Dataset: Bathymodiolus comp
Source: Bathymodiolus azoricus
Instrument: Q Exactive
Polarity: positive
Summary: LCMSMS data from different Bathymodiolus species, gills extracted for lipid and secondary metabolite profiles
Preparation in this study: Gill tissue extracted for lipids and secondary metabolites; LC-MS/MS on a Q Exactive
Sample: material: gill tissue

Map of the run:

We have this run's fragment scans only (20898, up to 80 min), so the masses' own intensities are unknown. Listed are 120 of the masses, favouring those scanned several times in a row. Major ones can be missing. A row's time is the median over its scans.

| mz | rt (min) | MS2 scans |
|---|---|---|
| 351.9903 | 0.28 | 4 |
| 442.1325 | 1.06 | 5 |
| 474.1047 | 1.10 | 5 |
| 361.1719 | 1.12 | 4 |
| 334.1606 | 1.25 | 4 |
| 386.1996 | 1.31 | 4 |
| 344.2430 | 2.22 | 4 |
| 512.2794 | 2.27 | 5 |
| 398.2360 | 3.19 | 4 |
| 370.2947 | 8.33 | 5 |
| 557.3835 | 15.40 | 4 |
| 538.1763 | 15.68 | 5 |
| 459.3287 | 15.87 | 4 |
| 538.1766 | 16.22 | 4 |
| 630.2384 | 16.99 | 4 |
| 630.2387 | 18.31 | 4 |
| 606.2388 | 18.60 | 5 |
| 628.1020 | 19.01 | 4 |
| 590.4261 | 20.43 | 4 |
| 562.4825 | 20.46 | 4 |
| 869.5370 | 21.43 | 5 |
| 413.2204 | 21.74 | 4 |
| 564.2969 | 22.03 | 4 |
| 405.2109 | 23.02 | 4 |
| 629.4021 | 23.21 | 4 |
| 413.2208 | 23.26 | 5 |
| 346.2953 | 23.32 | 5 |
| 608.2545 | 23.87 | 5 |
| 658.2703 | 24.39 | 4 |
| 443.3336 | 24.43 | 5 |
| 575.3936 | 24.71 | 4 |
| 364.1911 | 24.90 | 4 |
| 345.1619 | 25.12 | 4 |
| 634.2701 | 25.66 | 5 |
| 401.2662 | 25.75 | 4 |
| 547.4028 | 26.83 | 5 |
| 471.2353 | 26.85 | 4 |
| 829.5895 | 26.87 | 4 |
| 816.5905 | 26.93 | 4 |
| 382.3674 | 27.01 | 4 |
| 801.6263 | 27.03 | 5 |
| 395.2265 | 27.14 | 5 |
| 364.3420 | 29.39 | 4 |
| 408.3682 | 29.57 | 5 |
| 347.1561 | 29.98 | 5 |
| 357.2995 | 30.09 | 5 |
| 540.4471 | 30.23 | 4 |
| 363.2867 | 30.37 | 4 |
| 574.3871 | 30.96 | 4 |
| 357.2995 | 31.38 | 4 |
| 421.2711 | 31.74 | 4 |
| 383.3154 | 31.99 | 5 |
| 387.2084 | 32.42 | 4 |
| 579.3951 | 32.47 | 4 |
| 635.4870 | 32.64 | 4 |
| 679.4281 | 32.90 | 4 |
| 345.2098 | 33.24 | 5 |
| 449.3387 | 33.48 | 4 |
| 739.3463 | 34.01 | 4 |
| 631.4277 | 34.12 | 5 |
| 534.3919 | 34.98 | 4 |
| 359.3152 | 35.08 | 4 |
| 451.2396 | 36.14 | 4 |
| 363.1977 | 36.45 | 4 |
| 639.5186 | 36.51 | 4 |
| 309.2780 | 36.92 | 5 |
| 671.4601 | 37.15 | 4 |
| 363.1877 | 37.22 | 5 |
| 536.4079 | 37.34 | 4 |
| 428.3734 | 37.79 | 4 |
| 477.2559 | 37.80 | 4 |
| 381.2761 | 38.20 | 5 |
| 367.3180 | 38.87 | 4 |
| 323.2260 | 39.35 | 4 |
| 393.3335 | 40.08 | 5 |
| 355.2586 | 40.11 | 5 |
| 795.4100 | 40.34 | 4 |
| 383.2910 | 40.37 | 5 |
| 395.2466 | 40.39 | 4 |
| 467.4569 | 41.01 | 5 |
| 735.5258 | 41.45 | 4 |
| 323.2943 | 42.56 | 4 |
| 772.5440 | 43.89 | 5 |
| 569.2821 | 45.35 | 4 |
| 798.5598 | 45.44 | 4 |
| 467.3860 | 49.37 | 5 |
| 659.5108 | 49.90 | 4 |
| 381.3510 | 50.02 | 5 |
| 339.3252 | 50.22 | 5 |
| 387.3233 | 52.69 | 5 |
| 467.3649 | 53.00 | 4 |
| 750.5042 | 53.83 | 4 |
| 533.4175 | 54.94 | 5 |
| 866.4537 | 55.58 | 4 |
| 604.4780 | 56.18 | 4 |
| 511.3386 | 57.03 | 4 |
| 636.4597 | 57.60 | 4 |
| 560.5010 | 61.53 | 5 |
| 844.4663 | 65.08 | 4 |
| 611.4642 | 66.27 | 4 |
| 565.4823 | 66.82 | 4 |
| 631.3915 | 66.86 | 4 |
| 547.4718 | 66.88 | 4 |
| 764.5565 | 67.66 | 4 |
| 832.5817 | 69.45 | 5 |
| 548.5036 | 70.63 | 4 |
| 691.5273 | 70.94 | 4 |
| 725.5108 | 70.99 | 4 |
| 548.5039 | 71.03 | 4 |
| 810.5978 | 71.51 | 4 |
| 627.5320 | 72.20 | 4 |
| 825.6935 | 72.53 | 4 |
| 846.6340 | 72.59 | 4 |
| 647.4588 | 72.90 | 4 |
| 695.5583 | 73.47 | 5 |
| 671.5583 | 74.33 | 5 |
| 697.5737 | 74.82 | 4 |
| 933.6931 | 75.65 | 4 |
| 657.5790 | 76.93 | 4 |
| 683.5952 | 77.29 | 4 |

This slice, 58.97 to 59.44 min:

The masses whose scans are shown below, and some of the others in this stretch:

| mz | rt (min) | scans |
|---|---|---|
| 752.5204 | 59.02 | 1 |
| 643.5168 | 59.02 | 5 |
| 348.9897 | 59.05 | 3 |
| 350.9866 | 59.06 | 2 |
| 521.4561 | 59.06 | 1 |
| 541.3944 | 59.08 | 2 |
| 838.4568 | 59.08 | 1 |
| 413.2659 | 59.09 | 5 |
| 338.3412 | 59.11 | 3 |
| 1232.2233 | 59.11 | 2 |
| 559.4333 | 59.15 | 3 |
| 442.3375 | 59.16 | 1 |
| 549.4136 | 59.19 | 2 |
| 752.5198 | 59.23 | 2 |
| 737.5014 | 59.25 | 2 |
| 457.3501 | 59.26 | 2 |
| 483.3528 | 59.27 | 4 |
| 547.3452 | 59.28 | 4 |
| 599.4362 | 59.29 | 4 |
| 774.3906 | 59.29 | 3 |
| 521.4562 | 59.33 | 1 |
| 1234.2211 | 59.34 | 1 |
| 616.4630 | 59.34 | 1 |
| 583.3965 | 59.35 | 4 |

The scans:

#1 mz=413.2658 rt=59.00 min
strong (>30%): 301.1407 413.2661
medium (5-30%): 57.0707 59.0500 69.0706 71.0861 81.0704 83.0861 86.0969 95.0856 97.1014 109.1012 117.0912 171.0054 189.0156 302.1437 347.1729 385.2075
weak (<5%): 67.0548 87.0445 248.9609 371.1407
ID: [M+Na]+ of C24H38O4: Dioctyl Phthalate, CCCCCCCCOC(=O)c1ccccc1C(=O)OCCCCCCCC, or an isomer much like it. Confidence 0.93.
Assigned peaks: 413.2661 C24H38NaO4+ (precursor) | 301.1407 C16H22NaO4+ | 189.0156 C8H6NaO4+ | 117.0912 C6H13O2+ | 109.1012 C8H13+ | 97.1014 C7H13+ | 95.0856 C7H11+ | 87.0445 C4H7O2+ | 83.0861 C6H11+ | 81.0704 C6H9+ | 71.0861 C5H11+ | 69.0706 C5H9+ | 67.0548 C5H7+ | 59.0500 C3H7O+ | 57.0707 C4H9+

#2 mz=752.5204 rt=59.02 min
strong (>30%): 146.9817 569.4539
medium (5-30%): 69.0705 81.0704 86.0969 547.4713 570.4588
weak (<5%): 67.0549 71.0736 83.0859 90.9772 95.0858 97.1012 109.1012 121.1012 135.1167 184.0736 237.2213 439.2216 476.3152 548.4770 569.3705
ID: Ion formula C40H76NNaO8P+; adduct and structure open. Confidence 0.93. Class: Glycerophospholipids.
Assigned peaks: 439.2216 C21H37NaO6P+ | 146.9817 C2H5NaO4P+ | 135.1167 C10H15+ | 121.1012 C9H13+ | 86.0969 C5H12N+ | 81.0704 C6H9+ | 69.0705 C5H9+

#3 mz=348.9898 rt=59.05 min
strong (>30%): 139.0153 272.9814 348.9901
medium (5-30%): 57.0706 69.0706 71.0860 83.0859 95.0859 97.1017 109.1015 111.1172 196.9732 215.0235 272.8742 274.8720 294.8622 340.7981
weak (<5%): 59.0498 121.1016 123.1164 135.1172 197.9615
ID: Ion formula C9H18Cl3NaO4P+; adduct and structure open.

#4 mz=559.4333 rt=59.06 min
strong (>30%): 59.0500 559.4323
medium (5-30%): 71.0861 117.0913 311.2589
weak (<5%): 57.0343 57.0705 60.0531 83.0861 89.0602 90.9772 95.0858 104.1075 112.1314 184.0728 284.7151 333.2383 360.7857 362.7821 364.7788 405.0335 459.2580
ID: Best ion formula, uncertain: C33H60NaO5+.
Assigned peaks: 559.4323 C33H60NaO5+ (precursor) | 311.2589 C19H35O3+ | 117.0913 C6H13O2+ | 95.0858 C7H11+ | 83.0861 C6H11+ | 71.0861 C5H11+ | 59.0500 C3H7O+ | 57.0705 C4H9+ | 57.0343 C3H5O+

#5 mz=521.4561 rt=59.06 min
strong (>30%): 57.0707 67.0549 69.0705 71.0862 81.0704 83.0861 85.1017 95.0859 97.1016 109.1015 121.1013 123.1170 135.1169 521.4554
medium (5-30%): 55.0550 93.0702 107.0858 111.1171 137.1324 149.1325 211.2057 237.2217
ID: Ion formula C33H61O4+; adduct and structure open. Confidence 0.99. Class: Glycerolipids.
Assigned peaks: 521.4554 C33H61O4+ (precursor) | 237.2217 C16H29O+ | 211.2057 C14H27O+ | 149.1325 C11H17+ | 137.1324 C10H17+ | 135.1169 C10H15+ | 123.1170 C9H15+ | 121.1013 C9H13+ | 111.1171 C8H15+ | 109.1015 C8H13+ | 107.0858 C8H11+ | 97.1016 C7H13+ | 95.0859 C7H11+ | 93.0702 C7H9+ | 85.1017 C6H13+ | 83.0861 C6H11+ | 81.0704 C6H9+ | 71.0862 C5H11+ | 69.0705 C5H9+ | 67.0549 C5H7+ | 57.0707 C4H9+ | 55.0550 C4H7+

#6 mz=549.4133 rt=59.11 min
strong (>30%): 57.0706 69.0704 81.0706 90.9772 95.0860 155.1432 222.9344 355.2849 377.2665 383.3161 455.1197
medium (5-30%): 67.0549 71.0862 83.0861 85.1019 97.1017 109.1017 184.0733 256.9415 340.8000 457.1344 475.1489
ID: Best ion formula, uncertain: C31H58NaO6+.
Assigned peaks: 383.3161 C23H43O4+ | 377.2665 C21H38NaO4+ | 355.2849 C21H39O4+ | 155.1432 C10H19O+ | 109.1017 C8H13+ | 97.1017 C7H13+ | 95.0860 C7H11+ | 85.1019 C6H13+ | 83.0861 C6H11+ | 81.0706 C6H9+ | 71.0862 C5H11+ | 69.0704 C5H9+ | 67.0549 C5H7+ | 57.0706 C4H9+

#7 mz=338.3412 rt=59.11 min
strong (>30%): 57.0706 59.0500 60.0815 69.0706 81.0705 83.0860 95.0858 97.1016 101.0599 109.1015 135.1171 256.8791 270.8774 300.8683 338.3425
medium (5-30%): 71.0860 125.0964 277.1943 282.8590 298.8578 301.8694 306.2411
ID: Ion formula C22H44NO+; adduct and structure open. Confidence 0.99.
Assigned peaks: 338.3425 C22H44NO+ (precursor) | 135.1171 C10H15+ | 125.0964 C8H13O+ | 109.1015 C8H13+ | 97.1016 C7H13+ | 95.0858 C7H11+ | 83.0860 C6H11+ | 81.0705 C6H9+ | 71.0860 C5H11+ | 69.0706 C5H9+ | 60.0815 C3H10N+ | 59.0500 C3H7O+ | 57.0706 C4H9+

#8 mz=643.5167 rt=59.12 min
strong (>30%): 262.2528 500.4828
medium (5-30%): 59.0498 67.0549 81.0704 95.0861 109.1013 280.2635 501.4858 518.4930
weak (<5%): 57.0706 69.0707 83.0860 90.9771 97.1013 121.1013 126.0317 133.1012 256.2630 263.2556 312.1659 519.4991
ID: [M+H]+ of C36H71N2O5P; a weak lead is CCCCCCCCCC=CCCC=CC(O)C(COP(=O)(O)CCN)NC(=O)CCCCCCCCCCCCCCC or something close to it. Confidence 0.52. Class: Sphingolipids.
Chance of each structure for C36H71N2O5P [M+H]+: 28% CCCCCCCCCC=CCCC=CC(O)C(COP(=O)(O)CCN)NC(=O)CCCCCCCCCCCCCCC | 72% not listed
Assigned peaks: 518.4930 C34H64NO2+ | 500.4828 C34H62NO+ | 280.2635 C18H34NO+ | 262.2528 C18H32N+ | 109.1013 C8H13+ | 95.0861 C7H11+ | 83.0860 C6H11+ | 81.0704 C6H9+ | 69.0707 C5H9+ | 67.0549 C5H7+ | 59.0498 C3H7O+

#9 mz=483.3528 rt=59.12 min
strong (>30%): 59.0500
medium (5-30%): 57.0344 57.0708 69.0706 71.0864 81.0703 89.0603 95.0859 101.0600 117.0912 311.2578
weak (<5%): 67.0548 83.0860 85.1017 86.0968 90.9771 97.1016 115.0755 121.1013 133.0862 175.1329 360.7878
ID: Tentative: PPG (8) (C24H50O9, [M+H]+), CC(O)COC(C)COC(C)COC(C)COC(C)COC(C)COC(C)COC(C)CO, or a close isomer.
Assigned peaks: 175.1329 C9H19O3+ | 117.0912 C6H13O2+ | 115.0755 C6H11O2+ | 59.0500 C3H7O+ | 57.0344 C3H5O+

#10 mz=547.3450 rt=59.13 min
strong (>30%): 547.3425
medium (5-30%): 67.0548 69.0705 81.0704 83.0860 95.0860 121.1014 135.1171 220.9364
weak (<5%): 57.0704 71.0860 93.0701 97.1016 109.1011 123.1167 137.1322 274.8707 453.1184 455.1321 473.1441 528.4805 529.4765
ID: By mass alone: 137.1322 C10H17+, 135.1171 C10H15+, 123.1167 C9H15+, 121.1014 C9H13+, 109.1011 C8H13+, 97.1016 C7H13+, 95.0860 C7H11+, 93.0701 C7H9+, 83.0860 C6H11+, 81.0704 C6H9+, 71.0860 C5H11+, 69.0705 C5H9+, 67.0548 C5H7+, 57.0704 C4H9+.

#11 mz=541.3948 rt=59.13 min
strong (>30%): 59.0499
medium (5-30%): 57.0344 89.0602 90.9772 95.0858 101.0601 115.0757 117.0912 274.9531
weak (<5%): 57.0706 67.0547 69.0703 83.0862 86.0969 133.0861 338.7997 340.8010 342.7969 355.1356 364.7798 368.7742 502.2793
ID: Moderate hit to PPG (9), CC(O)COC(C)COC(C)COC(C)COC(C)COC(C)COC(C)COC(C)COC(C)CO; C27H56O10 as [M+H]+. The formula is firmer than the structure.
Assigned peaks: 117.0912 C6H13O2+ | 115.0757 C6H11O2+ | 59.0499 C3H7O+ | 57.0344 C3H5O+

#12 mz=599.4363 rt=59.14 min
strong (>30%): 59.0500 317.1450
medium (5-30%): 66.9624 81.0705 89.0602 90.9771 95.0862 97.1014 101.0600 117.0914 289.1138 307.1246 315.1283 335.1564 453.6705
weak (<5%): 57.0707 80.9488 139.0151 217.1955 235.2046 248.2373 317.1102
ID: Tentatively PPG (10), CC(O)COC(C)COC(C)COC(C)COC(C)COC(C)COC(C)COC(C)COC(C)COC(C)CO (C30H62O11, [M+H]+). Confidence 0.59.
Chance of each structure for C30H62O11 [M+H]+: 59% PPG (10), CC(O)COC(C)COC(C)COC(C)COC(C)COC(C)COC(C)COC(C)COC(C)COC(C)CO | 3% CC(O)COC(C)COC(C)COC(C)COC(C)COCC(C)OCC(C)OCC(C)OCC(C)OCC(C)O | 38% not listed
Assigned peaks: 317.1450 C11H25O10+ | 315.1283 C11H23O10+ | 289.1138 C9H21O10+ | 117.0914 C6H13O2+ | 101.0600 C5H9O2+ | 97.1014 C7H13+ | 95.0862 C7H11+ | 89.0602 C4H9O2+ | 81.0705 C6H9+ | 59.0500 C3H7O+ | 57.0707 C4H9+

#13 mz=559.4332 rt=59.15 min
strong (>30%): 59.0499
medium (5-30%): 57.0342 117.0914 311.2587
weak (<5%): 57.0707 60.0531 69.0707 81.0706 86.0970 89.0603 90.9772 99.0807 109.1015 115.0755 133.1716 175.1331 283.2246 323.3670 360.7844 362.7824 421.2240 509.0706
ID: By mass alone: 117.0914 C6H13O2+, 59.0499 C3H7O+, 57.0342 C3H5O+. Formula candidates: C35H59O5+, score 0.21; C33H60NaO5+, score 0.09.

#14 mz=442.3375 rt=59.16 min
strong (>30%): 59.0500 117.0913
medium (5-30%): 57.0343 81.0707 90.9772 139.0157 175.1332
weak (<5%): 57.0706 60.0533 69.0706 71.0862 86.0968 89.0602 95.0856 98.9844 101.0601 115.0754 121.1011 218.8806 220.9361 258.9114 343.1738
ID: [M+NH4]+ of C21H44O8: PPG (7), CC(O)COC(C)COC(C)COC(C)COC(C)COC(C)COC(C)CO, or an isomer much like it. Confidence 0.92. Class: Organooxygen compounds.
Chance of each structure for C21H44O8 [M+NH4]+: 34% PPG (7), CC(O)COC(C)COC(C)COC(C)COC(C)COC(C)COC(C)CO | 6% CC(O)COCC(C)OCC(C)OCC(C)OCC(C)OCC(C)OCC(C)O | 60% not listed
Assigned peaks: 175.1332 C9H19O3+ | 117.0913 C6H13O2+ | 81.0707 C6H9+ | 71.0862 C5H11+ | 59.0500 C3H7O+ | 57.0706 C4H9+ | 57.0343 C3H5O+

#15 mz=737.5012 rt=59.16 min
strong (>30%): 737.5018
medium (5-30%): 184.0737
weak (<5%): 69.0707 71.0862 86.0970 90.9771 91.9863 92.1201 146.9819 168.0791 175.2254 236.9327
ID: By mass alone: 86.0970 C5H12N+, 71.0862 C5H11+, 69.0707 C5H9+.

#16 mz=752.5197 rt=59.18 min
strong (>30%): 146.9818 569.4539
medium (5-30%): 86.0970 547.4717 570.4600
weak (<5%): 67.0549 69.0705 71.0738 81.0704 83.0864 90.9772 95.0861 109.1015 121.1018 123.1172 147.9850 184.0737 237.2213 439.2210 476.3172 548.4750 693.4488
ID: Ion formula C40H76NNaO8P+; adduct and structure open. Confidence 0.93.
Assigned peaks: 146.9818 C2H5NaO4P+ | 86.0970 C5H12N+ | 81.0704 C6H9+

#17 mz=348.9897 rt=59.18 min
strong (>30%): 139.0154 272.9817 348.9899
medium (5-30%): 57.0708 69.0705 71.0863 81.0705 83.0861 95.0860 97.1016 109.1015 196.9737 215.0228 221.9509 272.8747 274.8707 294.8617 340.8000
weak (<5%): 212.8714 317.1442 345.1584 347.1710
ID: Likely Tris(1-chloro-2-propyl)phosphate, CC(CCl)OP(=O)(OC(C)CCl)OC(C)CCl or a close isomer (C9H18Cl3O4P, [M+Na]+). Confidence 0.77. Class: Organic phosphoric acids and derivatives.
Chance of each structure for C9H18Cl3O4P [M+Na]+: 30% Tris(1-chloro-2-propyl)phosphate, CC(CCl)OP(=O)(OC(C)CCl)OC(C)CCl | 5% Tris(3-chloropropyl) phosphate, O=P(OCCCCl)(OCCCCl)OCCCCl | 4% bis(1-chloropropan-2-yl) 2-chloropropyl phosphate, CC(Cl)COP(=O)(OC(C)CCl)OC(C)CCl | 3% Tris(2-chloropropyl) phosphate, CC(Cl)COP(=O)(OCC(C)Cl)OCC(C)Cl | 58% not listed
Assigned peaks: 348.9899 C9H18Cl3NaO4P+ (precursor) | 272.9817 C6H13Cl2NaO4P+ | 196.9737 C3H8ClNaO4P+ | 109.1015 C8H13+ | 97.1016 C7H13+ | 95.0860 C7H11+ | 83.0861 C6H11+ | 81.0705 C6H9+ | 71.0863 C5H11+ | 69.0705 C5H9+ | 57.0708 C4H9+

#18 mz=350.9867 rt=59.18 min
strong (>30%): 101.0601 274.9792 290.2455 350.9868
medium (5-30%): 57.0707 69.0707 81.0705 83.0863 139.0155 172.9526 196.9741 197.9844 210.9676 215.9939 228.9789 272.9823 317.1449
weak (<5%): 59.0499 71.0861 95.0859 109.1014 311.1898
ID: Best ion formula, uncertain: C9H18Cl3NaO4P+. The selected precursor is its M+2 isotope peak.

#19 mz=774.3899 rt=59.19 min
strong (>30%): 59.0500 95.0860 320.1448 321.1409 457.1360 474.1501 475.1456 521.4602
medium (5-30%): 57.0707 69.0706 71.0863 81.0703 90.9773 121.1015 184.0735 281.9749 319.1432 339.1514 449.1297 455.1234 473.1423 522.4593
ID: By mass alone: 121.1015 C9H13+, 95.0860 C7H11+, 81.0703 C6H9+, 71.0863 C5H11+, 69.0706 C5H9+.

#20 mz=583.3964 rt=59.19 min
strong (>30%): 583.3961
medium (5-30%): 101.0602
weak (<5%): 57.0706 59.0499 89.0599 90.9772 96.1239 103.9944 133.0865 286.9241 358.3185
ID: By mass alone: 133.0865 C6H13O3+, 101.0602 C5H9O2+, 89.0599 C4H9O2+, 59.0499 C3H7O+, 57.0706 C4H9+.

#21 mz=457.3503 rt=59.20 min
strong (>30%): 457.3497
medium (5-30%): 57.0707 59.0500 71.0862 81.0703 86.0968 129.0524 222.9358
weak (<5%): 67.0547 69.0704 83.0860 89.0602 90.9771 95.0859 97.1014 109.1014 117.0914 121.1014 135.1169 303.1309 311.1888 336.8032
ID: By mass alone: 135.1169 C10H15+, 121.1014 C9H13+, 117.0914 C6H13O2+, 109.1014 C8H13+, 97.1014 C7H13+, 95.0859 C7H11+, 89.0602 C4H9O2+, 86.0968 C5H12N+, 83.0860 C6H11+, 81.0703 C6H9+, 71.0862 C5H11+, 69.0704 C5H9+, 67.0547 C5H7+, 59.0500 C3H7O+, 57.0707 C4H9+.

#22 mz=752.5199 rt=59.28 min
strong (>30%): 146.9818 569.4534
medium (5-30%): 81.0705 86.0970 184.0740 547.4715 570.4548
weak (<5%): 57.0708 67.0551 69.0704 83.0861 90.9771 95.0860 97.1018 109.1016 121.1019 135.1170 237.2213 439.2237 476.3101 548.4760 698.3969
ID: Ion formula C40H76NNaO8P+; adduct and structure open. Confidence 0.93.
Assigned peaks: 439.2237 C21H37NaO6P+ | 146.9818 C2H5NaO4P+ | 95.0860 C7H11+ | 86.0970 C5H12N+ | 81.0705 C6H9+

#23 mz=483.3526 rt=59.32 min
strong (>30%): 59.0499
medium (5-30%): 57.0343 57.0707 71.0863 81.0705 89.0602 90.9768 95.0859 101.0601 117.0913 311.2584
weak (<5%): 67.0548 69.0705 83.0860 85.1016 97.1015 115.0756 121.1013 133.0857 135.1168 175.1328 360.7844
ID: Tentative: PPG (8) (C24H50O9, [M+H]+), CC(O)COC(C)COC(C)COC(C)COC(C)COC(C)COC(C)COC(C)CO, or a close isomer.
Assigned peaks: 175.1328 C9H19O3+ | 117.0913 C6H13O2+ | 115.0756 C6H11O2+ | 59.0499 C3H7O+ | 57.0343 C3H5O+

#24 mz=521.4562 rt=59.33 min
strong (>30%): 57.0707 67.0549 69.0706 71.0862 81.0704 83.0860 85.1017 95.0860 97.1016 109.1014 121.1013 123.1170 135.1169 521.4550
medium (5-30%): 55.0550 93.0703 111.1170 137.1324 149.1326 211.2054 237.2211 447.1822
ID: Ion formula C33H61O4+; adduct and structure open. Confidence 0.99.
Assigned peaks: 521.4550 C33H61O4+ (precursor) | 237.2211 C16H29O+ | 211.2054 C14H27O+ | 149.1326 C11H17+ | 137.1324 C10H17+ | 135.1169 C10H15+ | 123.1170 C9H15+ | 121.1013 C9H13+ | 111.1170 C8H15+ | 109.1014 C8H13+ | 97.1016 C7H13+ | 95.0860 C7H11+ | 93.0703 C7H9+ | 85.1017 C6H13+ | 83.0860 C6H11+ | 81.0704 C6H9+ | 71.0862 C5H11+ | 69.0706 C5H9+ | 67.0549 C5H7+ | 57.0707 C4H9+ | 55.0550 C4H7+

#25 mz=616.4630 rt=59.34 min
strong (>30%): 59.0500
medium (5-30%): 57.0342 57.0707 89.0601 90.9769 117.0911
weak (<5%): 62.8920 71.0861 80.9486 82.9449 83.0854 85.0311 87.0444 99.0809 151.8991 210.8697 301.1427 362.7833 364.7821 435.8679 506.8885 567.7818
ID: [M+NH4]+ of C30H62O11: PPG (10), CC(O)COC(C)COC(C)COC(C)COC(C)COC(C)COC(C)COC(C)COC(C)COC(C)CO, or an isomer much like it. Confidence 0.91.
Chance of each structure for C30H62O11 [M+NH4]+: 29% PPG (10), CC(O)COC(C)COC(C)COC(C)COC(C)COC(C)COC(C)COC(C)COC(C)COC(C)CO | 71% not listed
Assigned peaks: 117.0911 C6H13O2+ | 89.0601 C4H9O2+ | 71.0861 C5H11+ | 59.0500 C3H7O+ | 57.0707 C4H9+ | 57.0342 C3H5O+

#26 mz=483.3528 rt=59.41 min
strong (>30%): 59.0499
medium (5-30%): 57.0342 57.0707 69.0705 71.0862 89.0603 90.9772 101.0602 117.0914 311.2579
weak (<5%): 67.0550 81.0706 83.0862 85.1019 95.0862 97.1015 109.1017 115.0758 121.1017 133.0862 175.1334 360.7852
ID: C24H50O9, [M+H]+: PPG (8) or an isomer (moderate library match). CC(O)COC(C)COC(C)COC(C)COC(C)COC(C)COC(C)COC(C)CO.
Assigned peaks: 175.1334 C9H19O3+ | 117.0914 C6H13O2+ | 115.0758 C6H11O2+ | 59.0499 C3H7O+ | 57.0342 C3H5O+

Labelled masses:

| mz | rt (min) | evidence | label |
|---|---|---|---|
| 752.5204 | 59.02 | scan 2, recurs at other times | C40H76NNaO8P+ (perhaps background, or a peak's tail) |
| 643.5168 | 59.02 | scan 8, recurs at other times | tentatively CCCCCCCCCC=CCCC=CC(O)C(COP(=O)(O)CCN)NC(=O)CCCCCCCCCCCCCCC or an isomer, C36H71N2O5P [M+H]+ (perhaps background, or a peak's tail) |
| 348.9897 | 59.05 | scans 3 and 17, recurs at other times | likely Tris(1-chloro-2-propyl)phosphate or an isomer, C9H18Cl3O4P [M+Na]+, usually a lab contaminant (perhaps background, or a peak's tail) |
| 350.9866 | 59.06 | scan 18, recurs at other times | perhaps an isotope peak of C9H18Cl3NaO4P+ (perhaps background, or a peak's tail) |
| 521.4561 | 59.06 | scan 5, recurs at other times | C33H61O4+ (perhaps background, or a peak's tail) |
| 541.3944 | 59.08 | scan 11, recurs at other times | tentatively PPG (9) or an isomer, C27H56O10 [M+H]+, usually a lab contaminant (perhaps background, or a peak's tail) |
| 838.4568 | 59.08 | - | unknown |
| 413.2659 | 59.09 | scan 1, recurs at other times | Dioctyl Phthalate or an isomer, C24H38O4 [M+Na]+, usually a lab contaminant (perhaps background, or a peak's tail) |
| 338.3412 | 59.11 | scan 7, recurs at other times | C22H44NO+ (perhaps background, or a peak's tail) |
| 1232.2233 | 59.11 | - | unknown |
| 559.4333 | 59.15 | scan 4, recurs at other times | tentatively C33H60NaO5+ (perhaps background, or a peak's tail) |
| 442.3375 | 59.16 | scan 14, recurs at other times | PPG (7) or an isomer, C21H44O8 [M+NH4]+, usually a lab contaminant (perhaps background, or a peak's tail) |
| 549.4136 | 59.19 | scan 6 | tentatively C31H58NaO6+ |
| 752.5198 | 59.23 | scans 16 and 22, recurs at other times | C40H76NNaO8P+ (perhaps background, or a peak's tail) |
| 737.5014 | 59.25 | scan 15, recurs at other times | unknown (perhaps background, or a peak's tail) |
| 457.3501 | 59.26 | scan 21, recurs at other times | unknown (perhaps background, or a peak's tail) |
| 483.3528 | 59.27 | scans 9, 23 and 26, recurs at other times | tentatively PPG (8) or an isomer, C24H50O9 [M+H]+, usually a lab contaminant (perhaps background, or a peak's tail) |
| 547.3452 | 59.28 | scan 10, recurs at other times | unknown (perhaps background, or a peak's tail) |
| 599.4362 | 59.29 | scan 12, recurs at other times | tentatively PPG (10), C30H62O11 [M+H]+, usually a lab contaminant (perhaps background, or a peak's tail) |
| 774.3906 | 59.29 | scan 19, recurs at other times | unknown (perhaps background, or a peak's tail) |
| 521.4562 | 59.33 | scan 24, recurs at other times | C33H61O4+ (perhaps background, or a peak's tail) |
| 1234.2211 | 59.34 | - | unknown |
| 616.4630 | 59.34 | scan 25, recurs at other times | PPG (10) or an isomer, C30H62O11 [M+NH4]+, usually a lab contaminant (perhaps background, or a peak's tail) |
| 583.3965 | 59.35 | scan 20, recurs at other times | unknown (perhaps background, or a peak's tail) |